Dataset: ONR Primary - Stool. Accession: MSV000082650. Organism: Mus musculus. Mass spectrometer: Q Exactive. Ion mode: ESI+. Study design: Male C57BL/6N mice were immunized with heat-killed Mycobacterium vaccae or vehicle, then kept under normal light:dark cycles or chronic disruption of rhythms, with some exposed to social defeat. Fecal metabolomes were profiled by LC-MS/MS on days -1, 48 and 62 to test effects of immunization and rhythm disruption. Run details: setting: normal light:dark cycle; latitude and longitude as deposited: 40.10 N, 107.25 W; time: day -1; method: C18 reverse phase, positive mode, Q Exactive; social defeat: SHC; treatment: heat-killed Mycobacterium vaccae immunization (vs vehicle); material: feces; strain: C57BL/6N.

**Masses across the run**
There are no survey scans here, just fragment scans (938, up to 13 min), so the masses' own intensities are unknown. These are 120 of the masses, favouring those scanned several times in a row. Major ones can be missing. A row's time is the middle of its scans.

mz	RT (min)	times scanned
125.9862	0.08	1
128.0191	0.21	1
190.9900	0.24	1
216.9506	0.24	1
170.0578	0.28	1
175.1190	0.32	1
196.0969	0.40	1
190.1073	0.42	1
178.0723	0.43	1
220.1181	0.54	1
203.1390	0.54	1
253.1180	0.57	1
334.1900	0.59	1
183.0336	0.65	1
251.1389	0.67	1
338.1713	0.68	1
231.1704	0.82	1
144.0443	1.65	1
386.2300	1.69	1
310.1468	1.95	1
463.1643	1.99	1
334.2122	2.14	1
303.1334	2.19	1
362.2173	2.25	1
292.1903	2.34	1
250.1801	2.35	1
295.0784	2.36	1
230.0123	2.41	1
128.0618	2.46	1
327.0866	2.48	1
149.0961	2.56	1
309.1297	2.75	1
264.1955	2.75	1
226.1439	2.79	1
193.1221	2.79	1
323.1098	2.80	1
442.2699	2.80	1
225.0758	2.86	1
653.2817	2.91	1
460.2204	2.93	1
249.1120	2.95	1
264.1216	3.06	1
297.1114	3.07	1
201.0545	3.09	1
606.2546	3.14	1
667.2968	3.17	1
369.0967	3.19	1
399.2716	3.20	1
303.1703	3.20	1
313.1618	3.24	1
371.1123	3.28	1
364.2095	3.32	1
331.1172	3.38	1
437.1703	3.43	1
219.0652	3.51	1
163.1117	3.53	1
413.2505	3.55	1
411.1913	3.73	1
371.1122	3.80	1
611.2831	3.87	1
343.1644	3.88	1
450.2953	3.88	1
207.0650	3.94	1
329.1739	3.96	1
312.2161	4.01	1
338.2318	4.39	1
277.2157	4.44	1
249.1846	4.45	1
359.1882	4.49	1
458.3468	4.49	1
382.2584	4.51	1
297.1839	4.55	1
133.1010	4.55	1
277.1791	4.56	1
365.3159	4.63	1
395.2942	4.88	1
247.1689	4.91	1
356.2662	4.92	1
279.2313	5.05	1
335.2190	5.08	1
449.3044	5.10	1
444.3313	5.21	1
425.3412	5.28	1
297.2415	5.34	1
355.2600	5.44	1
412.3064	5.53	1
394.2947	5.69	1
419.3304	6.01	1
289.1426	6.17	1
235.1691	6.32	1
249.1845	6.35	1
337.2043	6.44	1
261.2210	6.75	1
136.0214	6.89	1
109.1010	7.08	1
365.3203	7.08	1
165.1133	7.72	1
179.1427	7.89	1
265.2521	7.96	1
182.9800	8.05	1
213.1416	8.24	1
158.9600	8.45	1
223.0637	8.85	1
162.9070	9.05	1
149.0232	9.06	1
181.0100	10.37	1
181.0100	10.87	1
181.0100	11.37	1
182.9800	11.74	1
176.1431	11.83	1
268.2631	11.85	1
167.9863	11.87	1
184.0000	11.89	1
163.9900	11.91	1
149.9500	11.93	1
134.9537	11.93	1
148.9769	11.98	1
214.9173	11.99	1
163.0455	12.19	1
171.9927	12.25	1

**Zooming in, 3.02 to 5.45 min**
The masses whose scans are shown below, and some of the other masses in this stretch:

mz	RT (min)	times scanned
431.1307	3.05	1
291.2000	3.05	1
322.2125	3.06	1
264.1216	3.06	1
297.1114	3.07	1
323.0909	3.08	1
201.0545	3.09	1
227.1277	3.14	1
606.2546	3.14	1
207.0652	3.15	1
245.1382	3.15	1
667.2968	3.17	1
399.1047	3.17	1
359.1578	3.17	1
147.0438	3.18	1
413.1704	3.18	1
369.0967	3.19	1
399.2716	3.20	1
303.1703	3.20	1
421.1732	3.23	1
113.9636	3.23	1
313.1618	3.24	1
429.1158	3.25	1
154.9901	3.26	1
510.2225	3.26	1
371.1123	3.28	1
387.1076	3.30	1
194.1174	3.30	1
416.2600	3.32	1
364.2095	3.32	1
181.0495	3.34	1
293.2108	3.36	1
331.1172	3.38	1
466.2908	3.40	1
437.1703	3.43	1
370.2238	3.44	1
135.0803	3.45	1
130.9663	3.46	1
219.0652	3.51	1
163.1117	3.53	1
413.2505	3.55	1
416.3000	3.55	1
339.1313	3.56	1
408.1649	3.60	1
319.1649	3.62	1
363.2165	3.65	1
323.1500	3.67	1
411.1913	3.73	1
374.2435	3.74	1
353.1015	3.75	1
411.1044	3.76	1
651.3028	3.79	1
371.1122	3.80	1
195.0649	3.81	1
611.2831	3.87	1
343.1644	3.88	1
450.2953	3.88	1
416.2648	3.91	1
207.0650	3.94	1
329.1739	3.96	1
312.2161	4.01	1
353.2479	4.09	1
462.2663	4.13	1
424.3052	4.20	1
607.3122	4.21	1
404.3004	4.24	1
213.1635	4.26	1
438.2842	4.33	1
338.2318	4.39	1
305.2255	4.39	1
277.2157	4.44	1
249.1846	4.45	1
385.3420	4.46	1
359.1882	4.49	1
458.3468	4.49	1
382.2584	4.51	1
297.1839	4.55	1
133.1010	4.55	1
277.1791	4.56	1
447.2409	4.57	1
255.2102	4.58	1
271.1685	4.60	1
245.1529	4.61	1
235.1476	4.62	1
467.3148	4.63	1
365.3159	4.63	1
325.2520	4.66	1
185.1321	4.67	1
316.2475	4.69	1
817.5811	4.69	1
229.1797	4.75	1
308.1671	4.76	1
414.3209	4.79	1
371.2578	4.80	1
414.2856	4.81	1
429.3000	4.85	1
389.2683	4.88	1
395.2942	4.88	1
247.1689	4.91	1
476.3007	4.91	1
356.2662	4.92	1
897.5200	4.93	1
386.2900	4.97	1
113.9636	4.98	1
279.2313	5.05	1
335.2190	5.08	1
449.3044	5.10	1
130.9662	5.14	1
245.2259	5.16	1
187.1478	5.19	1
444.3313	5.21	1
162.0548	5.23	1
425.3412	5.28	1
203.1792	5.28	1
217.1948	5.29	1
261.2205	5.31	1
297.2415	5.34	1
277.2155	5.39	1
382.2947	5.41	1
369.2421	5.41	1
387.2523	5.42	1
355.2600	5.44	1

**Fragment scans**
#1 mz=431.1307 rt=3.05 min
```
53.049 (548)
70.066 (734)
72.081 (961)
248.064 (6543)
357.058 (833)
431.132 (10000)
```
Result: Ranked ion formulas (unconfirmed): C17H23N2O11+ 0.08. Low-mass fragments fit 72.081 C4H10N+, 70.066 C4H8N+.

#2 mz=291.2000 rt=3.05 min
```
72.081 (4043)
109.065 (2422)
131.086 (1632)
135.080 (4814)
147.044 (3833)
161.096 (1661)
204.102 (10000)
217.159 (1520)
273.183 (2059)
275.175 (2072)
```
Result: Low-mass fragments fit 72.081 C4H10N+.

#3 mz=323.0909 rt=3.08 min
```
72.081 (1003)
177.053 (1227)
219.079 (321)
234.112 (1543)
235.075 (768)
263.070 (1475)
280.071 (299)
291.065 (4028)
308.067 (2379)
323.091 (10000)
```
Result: Ion formula probably C19H15O5+. Another ion of the same compound would help confirm this. Confidence 0.63.
Peak assignments:
- m/z 235.075 C16H11O2+
- m/z 263.070 C17H11O3+
- m/z 291.065 C18H11O4+
- m/z 308.067 C18H12O5+•
- m/z 323.091 C19H15O5+ precursor

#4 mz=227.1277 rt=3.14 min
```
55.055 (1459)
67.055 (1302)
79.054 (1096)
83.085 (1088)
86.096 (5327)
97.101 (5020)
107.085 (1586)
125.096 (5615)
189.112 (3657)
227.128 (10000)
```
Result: Low-mass fragments fit 125.096 C8H13O+, 107.085 C8H11+, 97.101 C7H13+, 86.096 C5H12N+, 83.085 C6H11+, 79.054 C6H7+, 67.055 C5H7+, 55.055 C4H7+.

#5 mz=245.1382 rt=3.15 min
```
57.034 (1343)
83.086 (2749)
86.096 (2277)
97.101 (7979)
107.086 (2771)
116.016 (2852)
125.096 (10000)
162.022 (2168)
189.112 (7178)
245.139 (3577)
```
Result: Neutral losses: C6H10O5 to 83.086. Low-mass fragments fit 125.096 C8H13O+, 107.086 C8H11+, 97.101 C7H13+, 86.096 C5H12N+, 83.086 C6H11+, 57.034 C3H5O+.

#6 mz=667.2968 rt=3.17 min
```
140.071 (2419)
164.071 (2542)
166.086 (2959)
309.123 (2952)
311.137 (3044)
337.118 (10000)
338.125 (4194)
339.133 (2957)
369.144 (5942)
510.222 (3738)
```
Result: Ion formula probably C34H43N4O10+. Confidence 0.72.
Peak assignments:
- m/z 140.071 C7H10NO2+
- m/z 164.071 C9H10NO2+
- m/z 166.086 C9H12NO2+
- m/z 309.123 C18H17N2O3+
- m/z 311.137 C15H21NO6+•
- m/z 337.118 C19H17N2O4+
- m/z 339.133 C19H19N2O4+
- m/z 369.144 C20H21N2O5+
- m/z 510.222 C27H32N3O7+

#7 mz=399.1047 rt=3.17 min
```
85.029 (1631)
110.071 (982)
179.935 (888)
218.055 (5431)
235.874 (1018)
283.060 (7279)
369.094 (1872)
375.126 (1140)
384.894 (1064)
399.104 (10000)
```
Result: Ion formula probably C19H20NaO8+. Confidence 0.65.
Peak assignments:
- m/z 85.029 C4H5O2+
- m/z 218.055 C10H11NaO4+•
- m/z 283.060 C16H11O5+
- m/z 369.094 C18H18NaO7+
- m/z 399.104 C19H20NaO8+ precursor

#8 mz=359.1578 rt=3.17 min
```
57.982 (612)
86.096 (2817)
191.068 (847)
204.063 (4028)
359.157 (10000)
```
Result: Ion formula probably C17H24N2NaO5+. Confidence 0.81.
Peak assignments:
- m/z 86.096 C5H12N+
- m/z 191.068 C9H12NaO3+
- m/z 204.063 C9H11NNaO3+
- m/z 359.157 C17H24N2NaO5+ precursor

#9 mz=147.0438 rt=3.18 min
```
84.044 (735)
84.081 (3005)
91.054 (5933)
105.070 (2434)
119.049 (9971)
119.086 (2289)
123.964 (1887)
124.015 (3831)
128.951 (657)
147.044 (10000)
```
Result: Neutral losses: CO to 119.049. Low-mass fragments fit 91.054 C7H7+, 84.081 C5H10N+, 84.044 C4H6NO+.

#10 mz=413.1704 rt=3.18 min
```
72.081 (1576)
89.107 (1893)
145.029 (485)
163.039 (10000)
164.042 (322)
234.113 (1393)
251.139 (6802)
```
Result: Tentatively Dicaffeoylputrescine, O=C(C=Cc1ccc(O)c(O)c1)NCCCCNC(=O)C=Cc1ccc(O)c(O)c1 (C22H24N2O6, [M+H]+). Confidence 0.65. Class: Cinnamic acids and derivatives.
Chance of each structure for C22H24N2O6 [M+H]+:
- 0.65 Dicaffeoylputrescine, O=C(C=Cc1ccc(O)c(O)c1)NCCCCNC(=O)C=Cc1ccc(O)c(O)c1
- 0.35 something else
Peak assignments:
- m/z 72.081 C4H10N+
- m/z 89.107 C4H13N2+
- m/z 145.029 C9H5O2+
- m/z 163.039 C9H7O3+
- m/z 234.113 C13H16NO3+
- m/z 251.139 C13H19N2O3+

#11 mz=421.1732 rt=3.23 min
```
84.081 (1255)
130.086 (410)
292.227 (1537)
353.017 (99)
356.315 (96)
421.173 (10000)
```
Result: Likely formula C22H26N2O5 ([M+Na]+, ion C22H26N2NaO5+). Confidence 0.90. Class: Cinnamic acids and derivatives. Another ion of the same compound would help confirm this.
Peak assignments:
- m/z 84.081 C5H10N+
- m/z 130.086 C6H12NO2+
- m/z 421.173 C22H26N2NaO5+ precursor

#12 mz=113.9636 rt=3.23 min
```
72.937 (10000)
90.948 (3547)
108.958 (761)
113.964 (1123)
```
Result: Probably not a sample metabolite as such: iron adduct ion, FeC2H4NO+. Confidence 0.97.

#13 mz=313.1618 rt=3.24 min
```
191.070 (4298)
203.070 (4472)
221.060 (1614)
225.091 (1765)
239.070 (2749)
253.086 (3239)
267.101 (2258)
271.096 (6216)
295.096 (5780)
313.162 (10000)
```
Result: No confident match or formula.

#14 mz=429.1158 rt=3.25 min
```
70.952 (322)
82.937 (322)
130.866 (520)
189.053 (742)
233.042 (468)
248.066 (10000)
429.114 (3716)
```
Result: Ion formula probably C20H22NaO9+. Confidence 0.65.
Peak assignments:
- m/z 189.053 C9H10NaO3+
- m/z 233.042 C10H10NaO5+
- m/z 248.066 C11H13NaO5+•
- m/z 429.114 C20H22NaO9+ precursor

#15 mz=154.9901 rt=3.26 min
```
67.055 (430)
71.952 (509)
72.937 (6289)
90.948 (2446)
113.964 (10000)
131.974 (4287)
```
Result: Likely inorganic or metal-containing ion. Confidence 0.80.

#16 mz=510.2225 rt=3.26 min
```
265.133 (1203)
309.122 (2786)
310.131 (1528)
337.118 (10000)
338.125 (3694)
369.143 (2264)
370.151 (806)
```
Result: Ranked ion formulas (unconfirmed): C27H32N3O7+ 0.27.

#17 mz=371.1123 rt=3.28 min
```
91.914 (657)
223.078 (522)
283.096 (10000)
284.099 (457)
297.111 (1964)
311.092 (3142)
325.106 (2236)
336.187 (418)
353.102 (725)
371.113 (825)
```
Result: Likely formula C20H18O7 ([M+H]+, ion C20H19O7+). Confidence 0.85.
Peak assignments:
- m/z 283.096 C17H15O4+
- m/z 297.111 C18H17O4+
- m/z 311.092 C18H15O5+
- m/z 325.106 C19H17O5+
- m/z 353.102 C20H17O6+
- m/z 371.113 C20H19O7+ precursor

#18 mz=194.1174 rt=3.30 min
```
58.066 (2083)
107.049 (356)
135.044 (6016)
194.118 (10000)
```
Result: Tentatively (4-carboxyphenyl)methyl-trimethylazanium, C[N+](C)(C)Cc1ccc(C(=O)O)cc1 (C11H16NO2, [M]+). Confidence 0.58.
Chance of each structure for C11H16NO2 [M]+:
- 0.58 (4-carboxyphenyl)methyl-trimethylazanium, C[N+](C)(C)Cc1ccc(C(=O)O)cc1
- 0.06 (3-carboxyphenyl)methyl-trimethylazanium, C[N+](C)(C)Cc1cccc(C(=O)O)c1
- 0.36 something else
Peak assignments:
- m/z 58.066 C3H8N+
- m/z 107.049 C7H7O+
- m/z 135.044 C8H7O2+
- m/z 194.118 C11H16NO2+ precursor

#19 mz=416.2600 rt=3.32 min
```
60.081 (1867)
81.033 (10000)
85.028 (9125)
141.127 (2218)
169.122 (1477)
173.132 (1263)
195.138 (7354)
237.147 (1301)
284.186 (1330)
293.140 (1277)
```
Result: Low-mass fragments fit 169.122 C10H17O2+, 85.028 C4H5O2+, 81.033 C5H5O+, 60.081 C3H10N+.

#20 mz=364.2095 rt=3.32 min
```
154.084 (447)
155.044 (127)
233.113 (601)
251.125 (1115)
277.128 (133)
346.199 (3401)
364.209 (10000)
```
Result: Likely formula C18H31NO5 ([M+Na]+, ion C18H31NNaO5+). Confidence 0.80.
Peak assignments:
- m/z 154.084 C6H13NNaO2+
- m/z 251.125 C12H20NaO4+
- m/z 346.199 C18H29NNaO4+
- m/z 364.209 C18H31NNaO5+ precursor

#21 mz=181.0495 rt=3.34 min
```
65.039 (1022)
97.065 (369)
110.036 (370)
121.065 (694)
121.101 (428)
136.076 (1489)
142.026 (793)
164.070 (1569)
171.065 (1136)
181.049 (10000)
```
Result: Composition C9H9O4+; not identified further.

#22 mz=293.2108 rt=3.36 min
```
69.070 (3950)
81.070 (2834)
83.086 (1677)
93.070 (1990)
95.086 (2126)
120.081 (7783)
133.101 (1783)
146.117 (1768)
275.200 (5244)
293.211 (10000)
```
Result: Neutral losses: H2O to 275.200. Low-mass fragments fit 133.101 C10H13+, 95.086 C7H11+, 93.070 C7H9+, 83.086 C6H11+, 81.070 C6H9+, 69.070 C5H9+.

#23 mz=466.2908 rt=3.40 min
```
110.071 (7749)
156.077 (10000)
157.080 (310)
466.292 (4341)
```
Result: Ion formula probably C24H40N3O6+. Confidence 0.64. Class: Carboxylic acids and derivatives.
Peak assignments:
- m/z 110.071 C5H8N3+
- m/z 156.077 C6H10N3O2+
- m/z 466.292 C24H40N3O6+ precursor

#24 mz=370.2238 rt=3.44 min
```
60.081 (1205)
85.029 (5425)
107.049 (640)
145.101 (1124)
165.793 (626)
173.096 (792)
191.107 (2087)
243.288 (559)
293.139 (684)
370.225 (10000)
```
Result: Level 3: CAR 12:3;O2 | C19H31NO6 | [M+H]+.
Peak assignments:
- m/z 60.081 C3H10N+
- m/z 85.029 C4H5O2+
- m/z 107.049 C7H7O+
- m/z 145.101 C11H13+
- m/z 173.096 C12H13O+
- m/z 191.107 C12H15O2+
- m/z 293.139 C16H21O5+
- m/z 370.225 C19H32NO6+ precursor

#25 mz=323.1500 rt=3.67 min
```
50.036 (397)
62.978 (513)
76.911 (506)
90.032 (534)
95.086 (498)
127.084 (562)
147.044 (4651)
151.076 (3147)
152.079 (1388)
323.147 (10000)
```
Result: Low-mass fragments fit 151.076 C9H11O2+, 95.086 C7H11+.

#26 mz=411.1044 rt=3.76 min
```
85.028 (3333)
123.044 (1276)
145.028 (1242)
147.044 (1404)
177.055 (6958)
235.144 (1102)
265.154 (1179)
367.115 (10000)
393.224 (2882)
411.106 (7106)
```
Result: Ion formula probably C20H20NaO8+. Confidence 0.75.
Peak assignments:
- m/z 85.028 C4H5O2+
- m/z 123.044 C7H7O2+
- m/z 145.028 C9H5O2+
- m/z 147.044 C9H7O2+
- m/z 177.055 C10H9O3+
- m/z 367.115 C19H20NaO6+
- m/z 411.106 C20H20NaO8+ precursor

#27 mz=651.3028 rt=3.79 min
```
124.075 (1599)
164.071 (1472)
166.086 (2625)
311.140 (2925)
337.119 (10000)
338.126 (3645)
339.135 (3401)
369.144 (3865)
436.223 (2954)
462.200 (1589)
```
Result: Ion formula probably C34H43N4O9+. Confidence 0.54.
Peak assignments:
- m/z 124.075 C7H10NO+
- m/z 164.071 C9H10NO2+
- m/z 166.086 C9H12NO2+
- m/z 311.140 C18H19N2O3+
- m/z 337.119 C19H17N2O4+
- m/z 338.126 C19H18N2O4+•
- m/z 339.135 C19H19N2O4+
- m/z 369.144 C20H21N2O5+
- m/z 436.223 C25H30N3O4+
- m/z 462.200 C23H30N2O8+•

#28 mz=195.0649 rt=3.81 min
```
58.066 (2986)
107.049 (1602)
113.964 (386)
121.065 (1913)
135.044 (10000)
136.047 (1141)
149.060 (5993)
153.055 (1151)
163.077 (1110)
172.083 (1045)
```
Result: Composition C10H11O4+; not identified further. This scan alone may not settle the call. Confidence 0.98.
Peak assignments:
- m/z 107.049 C7H7O+
- m/z 121.065 C8H9O+
- m/z 135.044 C8H7O2+
- m/z 149.060 C9H9O2+
- m/z 153.055 C8H9O3+

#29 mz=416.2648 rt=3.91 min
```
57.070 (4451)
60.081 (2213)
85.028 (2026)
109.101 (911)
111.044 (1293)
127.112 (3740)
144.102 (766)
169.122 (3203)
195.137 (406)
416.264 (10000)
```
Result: Ion formula probably C21H38NO7+. Confidence 0.50.
Peak assignments:
- m/z 57.070 C4H9+
- m/z 60.081 C3H10N+
- m/z 85.028 C4H5O2+
- m/z 109.101 C8H13+
- m/z 111.044 C6H7O2+
- m/z 127.112 C8H15O+
- m/z 144.102 C7H14NO2+
- m/z 169.122 C10H17O2+
- m/z 195.137 C12H19O2+
- m/z 416.264 C21H38NO7+ precursor

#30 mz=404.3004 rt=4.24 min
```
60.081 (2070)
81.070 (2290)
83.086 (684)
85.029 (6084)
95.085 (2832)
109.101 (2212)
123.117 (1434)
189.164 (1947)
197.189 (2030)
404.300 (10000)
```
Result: acylcarnitine; CAR 14:0;O2; C21H41NO6; [M+H]+.
Peak assignments:
- m/z 60.081 C3H10N+
- m/z 81.070 C6H9+
- m/z 83.086 C6H11+
- m/z 85.029 C4H5O2+
- m/z 95.085 C7H11+
- m/z 109.101 C8H13+
- m/z 123.117 C9H15+
- m/z 189.164 C14H21+
- m/z 197.189 C13H25O+
- m/z 404.300 C21H42NO6+ precursor

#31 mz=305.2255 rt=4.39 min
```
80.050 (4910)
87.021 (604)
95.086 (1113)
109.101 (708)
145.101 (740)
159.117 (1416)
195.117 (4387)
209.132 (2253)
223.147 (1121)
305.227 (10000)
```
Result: Ion formula probably C23H29+. Another ion of the same compound would help confirm this. Confidence 0.67.
Peak assignments:
- m/z 95.086 C7H11+
- m/z 109.101 C8H13+
- m/z 145.101 C11H13+
- m/z 159.117 C12H15+
- m/z 195.117 C15H15+
- m/z 209.132 C16H17+
- m/z 305.227 C23H29+ precursor

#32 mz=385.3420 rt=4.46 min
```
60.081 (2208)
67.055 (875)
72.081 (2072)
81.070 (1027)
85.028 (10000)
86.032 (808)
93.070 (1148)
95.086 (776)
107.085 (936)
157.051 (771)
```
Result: Likely formula C22H44N2O3 ([M+H]+, ion C22H45N2O3+). This scan alone may not settle the call. Confidence 0.88.
Peak assignments:
- m/z 60.081 C3H10N+
- m/z 67.055 C5H7+
- m/z 72.081 C4H10N+
- m/z 81.070 C6H9+
- m/z 85.028 C4H5O2+
- m/z 93.070 C7H9+
- m/z 95.086 C7H11+
- m/z 107.085 C8H11+

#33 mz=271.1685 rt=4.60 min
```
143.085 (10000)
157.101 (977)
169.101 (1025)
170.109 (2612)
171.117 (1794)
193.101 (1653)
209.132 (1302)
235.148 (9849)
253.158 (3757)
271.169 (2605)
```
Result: Composition C18H23O2+; not identified further. Confidence 0.99.
Peak assignments:
- m/z 143.085 C11H11+
- m/z 157.101 C12H13+
- m/z 169.101 C13H13+
- m/z 170.109 C13H14+•
- m/z 171.117 C13H15+
- m/z 193.101 C15H13+
- m/z 209.132 C16H17+
- m/z 235.148 C18H19+
- m/z 253.158 C18H21O+
- m/z 271.169 C18H23O2+ precursor

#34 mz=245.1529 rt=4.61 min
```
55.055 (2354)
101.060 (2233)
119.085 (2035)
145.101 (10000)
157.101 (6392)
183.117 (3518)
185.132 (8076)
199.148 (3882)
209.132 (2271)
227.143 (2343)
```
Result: Composition C16H21O2+; not identified further. Confidence 0.99.
Peak assignments:
- m/z 55.055 C4H7+
- m/z 101.060 C5H9O2+
- m/z 119.085 C9H11+
- m/z 145.101 C11H13+
- m/z 157.101 C12H13+
- m/z 183.117 C14H15+
- m/z 185.132 C14H17+
- m/z 199.148 C15H19+
- m/z 209.132 C16H17+
- m/z 227.143 C16H19O+

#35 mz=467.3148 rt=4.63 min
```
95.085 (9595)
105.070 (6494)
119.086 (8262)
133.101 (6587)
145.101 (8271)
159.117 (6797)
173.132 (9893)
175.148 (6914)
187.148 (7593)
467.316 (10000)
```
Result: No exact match. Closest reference: Asiatic Acid, CC1CCC2(C(=O)O)CCC3(C)C(=CCC4C5(C)CC(O)C(O)C(C)(CO)C5CCC43C)C2C1C ([M+H-H2O]+ 471.3469), shifted by -4.0313 (-H4). Ion formula C30H43O4+. The formula is firmer than the structure.
Peak assignments:
- m/z 95.085 C7H11+
- m/z 105.070 C8H9+
- m/z 119.086 C9H11+
- m/z 133.101 C10H13+
- m/z 145.101 C11H13+
- m/z 159.117 C12H15+
- m/z 173.132 C13H17+
- m/z 175.148 C13H19+
- m/z 187.148 C14H19+
- m/z 467.316 C30H43O4+ precursor

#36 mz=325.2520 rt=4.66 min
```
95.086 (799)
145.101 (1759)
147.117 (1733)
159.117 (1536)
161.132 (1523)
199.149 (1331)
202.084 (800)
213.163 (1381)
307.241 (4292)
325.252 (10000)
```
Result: Composition C23H33O+; not identified further. Confidence 0.99.
Peak assignments:
- m/z 95.086 C7H11+
- m/z 145.101 C11H13+
- m/z 147.117 C11H15+
- m/z 159.117 C12H15+
- m/z 161.132 C12H17+
- m/z 199.149 C15H19+
- m/z 213.163 C16H21+
- m/z 307.241 C23H31+
- m/z 325.252 C23H33O+ precursor

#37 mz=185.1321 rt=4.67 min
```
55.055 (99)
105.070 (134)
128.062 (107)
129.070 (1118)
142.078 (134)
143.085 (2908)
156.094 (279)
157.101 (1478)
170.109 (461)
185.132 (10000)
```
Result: Composition C14H17+; not identified further. Confidence 1.00.
Peak assignments:
- m/z 105.070 C8H9+
- m/z 129.070 C10H9+
- m/z 143.085 C11H11+
- m/z 157.101 C12H13+
- m/z 170.109 C13H14+•
- m/z 185.132 C14H17+ precursor

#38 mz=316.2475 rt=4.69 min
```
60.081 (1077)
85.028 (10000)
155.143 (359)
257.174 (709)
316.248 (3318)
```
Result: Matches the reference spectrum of CAR 10:0: C17H33NO4, ion [M+H]+. Belongs to acylcarnitine.
Peak assignments:
- m/z 60.081 C3H10N+
- m/z 85.028 C4H5O2+
- m/z 155.143 C10H19O+
- m/z 257.174 C14H25O4+
- m/z 316.248 C17H34NO4+ precursor

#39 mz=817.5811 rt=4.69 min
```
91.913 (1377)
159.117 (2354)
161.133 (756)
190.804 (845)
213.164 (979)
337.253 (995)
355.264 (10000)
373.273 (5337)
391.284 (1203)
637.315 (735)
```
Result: Composition C48H81O10+; not identified further. Confidence 1.00. Class: Steroids and steroid derivatives.
Peak assignments:
- m/z 159.117 C12H15+
- m/z 161.133 C12H17+
- m/z 213.164 C16H21+
- m/z 337.253 C24H33O+
- m/z 355.264 C24H35O2+
- m/z 373.273 C24H37O3+
- m/z 391.284 C24H39O4+

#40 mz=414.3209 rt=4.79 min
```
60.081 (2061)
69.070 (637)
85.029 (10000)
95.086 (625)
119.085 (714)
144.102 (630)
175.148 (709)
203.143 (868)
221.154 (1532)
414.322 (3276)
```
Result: CAR 16:1;O, C23H43NO5, [M+H]+; acylcarnitine by its class-specific fragments.
Peak assignments:
- m/z 60.081 C3H10N+
- m/z 69.070 C5H9+
- m/z 85.029 C4H5O2+
- m/z 95.086 C7H11+
- m/z 119.085 C9H11+
- m/z 144.102 C7H14NO2+
- m/z 175.148 C13H19+
- m/z 203.143 C14H19O+
- m/z 221.154 C14H21O2+
- m/z 414.322 C23H44NO5+ precursor

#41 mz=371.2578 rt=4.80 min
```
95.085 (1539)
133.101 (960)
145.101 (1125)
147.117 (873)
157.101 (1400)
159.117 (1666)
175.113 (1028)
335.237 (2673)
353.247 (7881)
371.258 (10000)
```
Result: Composition C24H35O3+; not identified further. Confidence 1.00. Class: Steroids and steroid derivatives.
Peak assignments:
- m/z 95.085 C7H11+
- m/z 133.101 C10H13+
- m/z 145.101 C11H13+
- m/z 147.117 C11H15+
- m/z 157.101 C12H13+
- m/z 159.117 C12H15+
- m/z 175.113 C12H15O+
- m/z 335.237 C24H31O+
- m/z 353.247 C24H33O2+
- m/z 371.258 C24H35O3+ precursor

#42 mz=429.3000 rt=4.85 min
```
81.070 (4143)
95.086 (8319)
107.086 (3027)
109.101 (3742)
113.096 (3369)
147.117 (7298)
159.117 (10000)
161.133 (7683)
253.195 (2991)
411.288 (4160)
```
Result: Composition C27H41O4+; not identified further. Confidence 1.00. Class: Steroids and steroid derivatives.
Peak assignments:
- m/z 81.070 C6H9+
- m/z 95.086 C7H11+
- m/z 107.086 C8H11+
- m/z 109.101 C8H13+
- m/z 113.096 C7H13O+
- m/z 147.117 C11H15+
- m/z 159.117 C12H15+
- m/z 161.133 C12H17+
- m/z 253.195 C19H25+
- m/z 411.288 C27H39O3+

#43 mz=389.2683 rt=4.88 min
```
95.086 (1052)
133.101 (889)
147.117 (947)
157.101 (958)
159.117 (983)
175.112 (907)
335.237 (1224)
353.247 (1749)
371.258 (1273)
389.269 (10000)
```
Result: Composition C24H37O4+; not identified further. Confidence 1.00. Class: Steroids and steroid derivatives.
Peak assignments:
- m/z 95.086 C7H11+
- m/z 133.101 C10H13+
- m/z 147.117 C11H15+
- m/z 157.101 C12H13+
- m/z 159.117 C12H15+
- m/z 175.112 C12H15O+
- m/z 335.237 C24H31O+
- m/z 353.247 C24H33O2+
- m/z 371.258 C24H35O3+
- m/z 389.269 C24H37O4+ precursor

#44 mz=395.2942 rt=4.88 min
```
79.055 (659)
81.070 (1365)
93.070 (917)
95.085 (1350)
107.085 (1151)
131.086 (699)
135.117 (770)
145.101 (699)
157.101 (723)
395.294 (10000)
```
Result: Composition C27H39O2+; not identified further. Confidence 0.95. Class: Steroids and steroid derivatives.
Chance of each structure:
- 0.39 Calcipotriol, C=C1C(=CC=C2CCCC3(C)C2CCC3C(C)C=CC(O)C2CC2)CC(O)CC1O as [M+H-H2O]+
- 0.07 C=C1C(=CC=C2CCCC3(C)C2CCC3C(C)C#CC=C(C)C)CC(O)CC1O as [M+H]+
- 0.05 C=C1C(=CC=C2CCCC3(C)C2CCC3C(C)CC#CC(C)(C)O)CC(O)CC1O as [M+H-H2O]+
- 0.04 CC=C1C(=O)C2C(CCC3(C)C(C(C)CCC(=O)OC)CCC23)C2(C)CCC(O)CC12 as [M+H-2H2O]+
- 0.45 something else
Peak assignments:
- m/z 79.055 C6H7+
- m/z 81.070 C6H9+
- m/z 93.070 C7H9+
- m/z 95.085 C7H11+
- m/z 107.085 C8H11+
- m/z 131.086 C10H11+
- m/z 135.117 C10H15+
- m/z 145.101 C11H13+
- m/z 157.101 C12H13+
- m/z 395.294 C27H39O2+ precursor

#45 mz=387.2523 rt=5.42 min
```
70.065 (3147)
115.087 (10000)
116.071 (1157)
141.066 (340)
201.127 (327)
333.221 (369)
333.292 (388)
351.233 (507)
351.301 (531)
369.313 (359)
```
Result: Low-mass fragments fit 116.071 C5H10NO2+, 115.087 C5H11N2O+, 70.065 C4H8N+.

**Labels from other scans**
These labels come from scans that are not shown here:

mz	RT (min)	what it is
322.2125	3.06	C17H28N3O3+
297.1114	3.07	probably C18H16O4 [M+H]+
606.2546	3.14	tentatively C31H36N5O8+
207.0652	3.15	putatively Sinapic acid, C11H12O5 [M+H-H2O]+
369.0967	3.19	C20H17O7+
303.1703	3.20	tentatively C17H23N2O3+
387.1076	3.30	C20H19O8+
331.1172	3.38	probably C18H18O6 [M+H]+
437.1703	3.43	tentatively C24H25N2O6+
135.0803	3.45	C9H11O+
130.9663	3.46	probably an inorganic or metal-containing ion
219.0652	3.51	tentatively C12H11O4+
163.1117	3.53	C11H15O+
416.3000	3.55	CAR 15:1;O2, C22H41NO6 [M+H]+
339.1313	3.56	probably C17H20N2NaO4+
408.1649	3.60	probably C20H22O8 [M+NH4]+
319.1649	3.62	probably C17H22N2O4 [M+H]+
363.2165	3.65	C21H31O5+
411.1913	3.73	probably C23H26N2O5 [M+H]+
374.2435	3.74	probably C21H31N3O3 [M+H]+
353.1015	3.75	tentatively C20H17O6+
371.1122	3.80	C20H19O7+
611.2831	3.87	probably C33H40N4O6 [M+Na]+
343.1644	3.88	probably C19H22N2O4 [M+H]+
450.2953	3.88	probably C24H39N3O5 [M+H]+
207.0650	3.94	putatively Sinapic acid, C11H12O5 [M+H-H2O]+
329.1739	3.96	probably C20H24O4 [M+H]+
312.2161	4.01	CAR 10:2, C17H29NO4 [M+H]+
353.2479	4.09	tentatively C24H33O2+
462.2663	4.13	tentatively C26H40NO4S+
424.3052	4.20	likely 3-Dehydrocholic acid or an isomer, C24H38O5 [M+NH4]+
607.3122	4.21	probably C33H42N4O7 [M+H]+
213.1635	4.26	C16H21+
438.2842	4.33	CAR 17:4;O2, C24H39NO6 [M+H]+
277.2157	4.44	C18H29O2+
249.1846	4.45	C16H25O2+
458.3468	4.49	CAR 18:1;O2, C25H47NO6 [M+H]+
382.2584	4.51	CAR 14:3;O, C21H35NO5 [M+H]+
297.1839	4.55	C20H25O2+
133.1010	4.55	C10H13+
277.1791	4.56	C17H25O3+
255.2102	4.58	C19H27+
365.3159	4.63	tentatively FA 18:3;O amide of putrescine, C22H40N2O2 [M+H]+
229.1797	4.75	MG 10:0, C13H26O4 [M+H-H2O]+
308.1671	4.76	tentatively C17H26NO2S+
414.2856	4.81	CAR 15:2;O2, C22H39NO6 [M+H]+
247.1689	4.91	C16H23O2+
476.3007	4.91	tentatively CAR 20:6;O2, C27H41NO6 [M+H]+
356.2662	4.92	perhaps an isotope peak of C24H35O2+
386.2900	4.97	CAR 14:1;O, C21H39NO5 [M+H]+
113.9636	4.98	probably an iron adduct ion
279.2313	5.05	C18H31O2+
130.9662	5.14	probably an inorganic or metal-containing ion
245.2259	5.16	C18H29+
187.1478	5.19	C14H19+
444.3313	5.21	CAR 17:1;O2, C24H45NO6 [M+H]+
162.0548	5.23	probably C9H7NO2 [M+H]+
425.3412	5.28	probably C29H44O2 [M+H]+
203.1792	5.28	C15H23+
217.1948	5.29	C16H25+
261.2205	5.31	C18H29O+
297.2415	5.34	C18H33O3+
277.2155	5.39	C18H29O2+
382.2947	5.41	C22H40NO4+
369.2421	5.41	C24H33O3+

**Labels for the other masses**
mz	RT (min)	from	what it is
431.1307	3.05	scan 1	unassigned
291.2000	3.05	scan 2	unassigned
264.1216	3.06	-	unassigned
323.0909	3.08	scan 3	tentatively C19H15O5+
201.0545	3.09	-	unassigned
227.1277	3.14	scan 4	unassigned
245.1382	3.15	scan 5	unassigned
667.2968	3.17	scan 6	tentatively C34H43N4O10+
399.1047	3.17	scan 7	tentatively C19H20NaO8+
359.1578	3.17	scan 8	tentatively C17H24N2NaO5+
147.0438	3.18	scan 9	unassigned
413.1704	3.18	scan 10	tentatively Dicaffeoylputrescine, C22H24N2O6 [M+H]+
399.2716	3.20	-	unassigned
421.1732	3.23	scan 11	probably C22H26N2O5 [M+Na]+
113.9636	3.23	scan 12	probably an iron adduct ion
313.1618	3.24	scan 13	unassigned
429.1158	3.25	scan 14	tentatively C20H22NaO9+
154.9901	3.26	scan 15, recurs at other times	probably an inorganic or metal-containing ion (perhaps background, or a peak's tail)
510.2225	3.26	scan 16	unassigned
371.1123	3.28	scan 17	probably C20H18O7 [M+H]+
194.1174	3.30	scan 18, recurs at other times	tentatively (4-carboxyphenyl)methyl-trimethylazanium, C11H16NO2 [M]+, usually a lab contaminant (perhaps background, or a peak's tail)
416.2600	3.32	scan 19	unassigned
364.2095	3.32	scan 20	probably C18H31NO5 [M+Na]+
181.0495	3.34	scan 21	probably C9H9O4+
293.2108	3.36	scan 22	unassigned
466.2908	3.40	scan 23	tentatively C24H40N3O6+
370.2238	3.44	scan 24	CAR 12:3;O2, C19H31NO6 [M+H]+
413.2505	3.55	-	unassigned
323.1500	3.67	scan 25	unassigned
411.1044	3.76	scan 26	tentatively C20H20NaO8+
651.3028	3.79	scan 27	tentatively C34H43N4O9+
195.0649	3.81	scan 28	probably C10H11O4+
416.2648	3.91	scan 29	tentatively C21H38NO7+
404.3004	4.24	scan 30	CAR 14:0;O2, C21H41NO6 [M+H]+
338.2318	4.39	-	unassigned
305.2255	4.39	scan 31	tentatively C23H29+
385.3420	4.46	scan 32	probably C22H44N2O3 [M+H]+
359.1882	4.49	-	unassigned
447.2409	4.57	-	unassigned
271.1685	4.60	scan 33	C18H23O2+
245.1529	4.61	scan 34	C16H21O2+
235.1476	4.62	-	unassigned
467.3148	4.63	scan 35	C30H43O4+
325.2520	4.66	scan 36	C23H33O+
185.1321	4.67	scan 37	C14H17+
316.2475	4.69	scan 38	putatively CAR 10:0, C17H33NO4 [M+H]+
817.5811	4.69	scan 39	C48H81O10+
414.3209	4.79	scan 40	CAR 16:1;O, C23H43NO5 [M+H]+
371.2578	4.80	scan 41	C24H35O3+
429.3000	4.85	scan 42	C27H41O4+
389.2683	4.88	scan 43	C24H37O4+
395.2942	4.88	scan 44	C27H39O2+
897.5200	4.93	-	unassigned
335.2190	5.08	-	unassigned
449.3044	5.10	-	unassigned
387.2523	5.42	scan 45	unassigned
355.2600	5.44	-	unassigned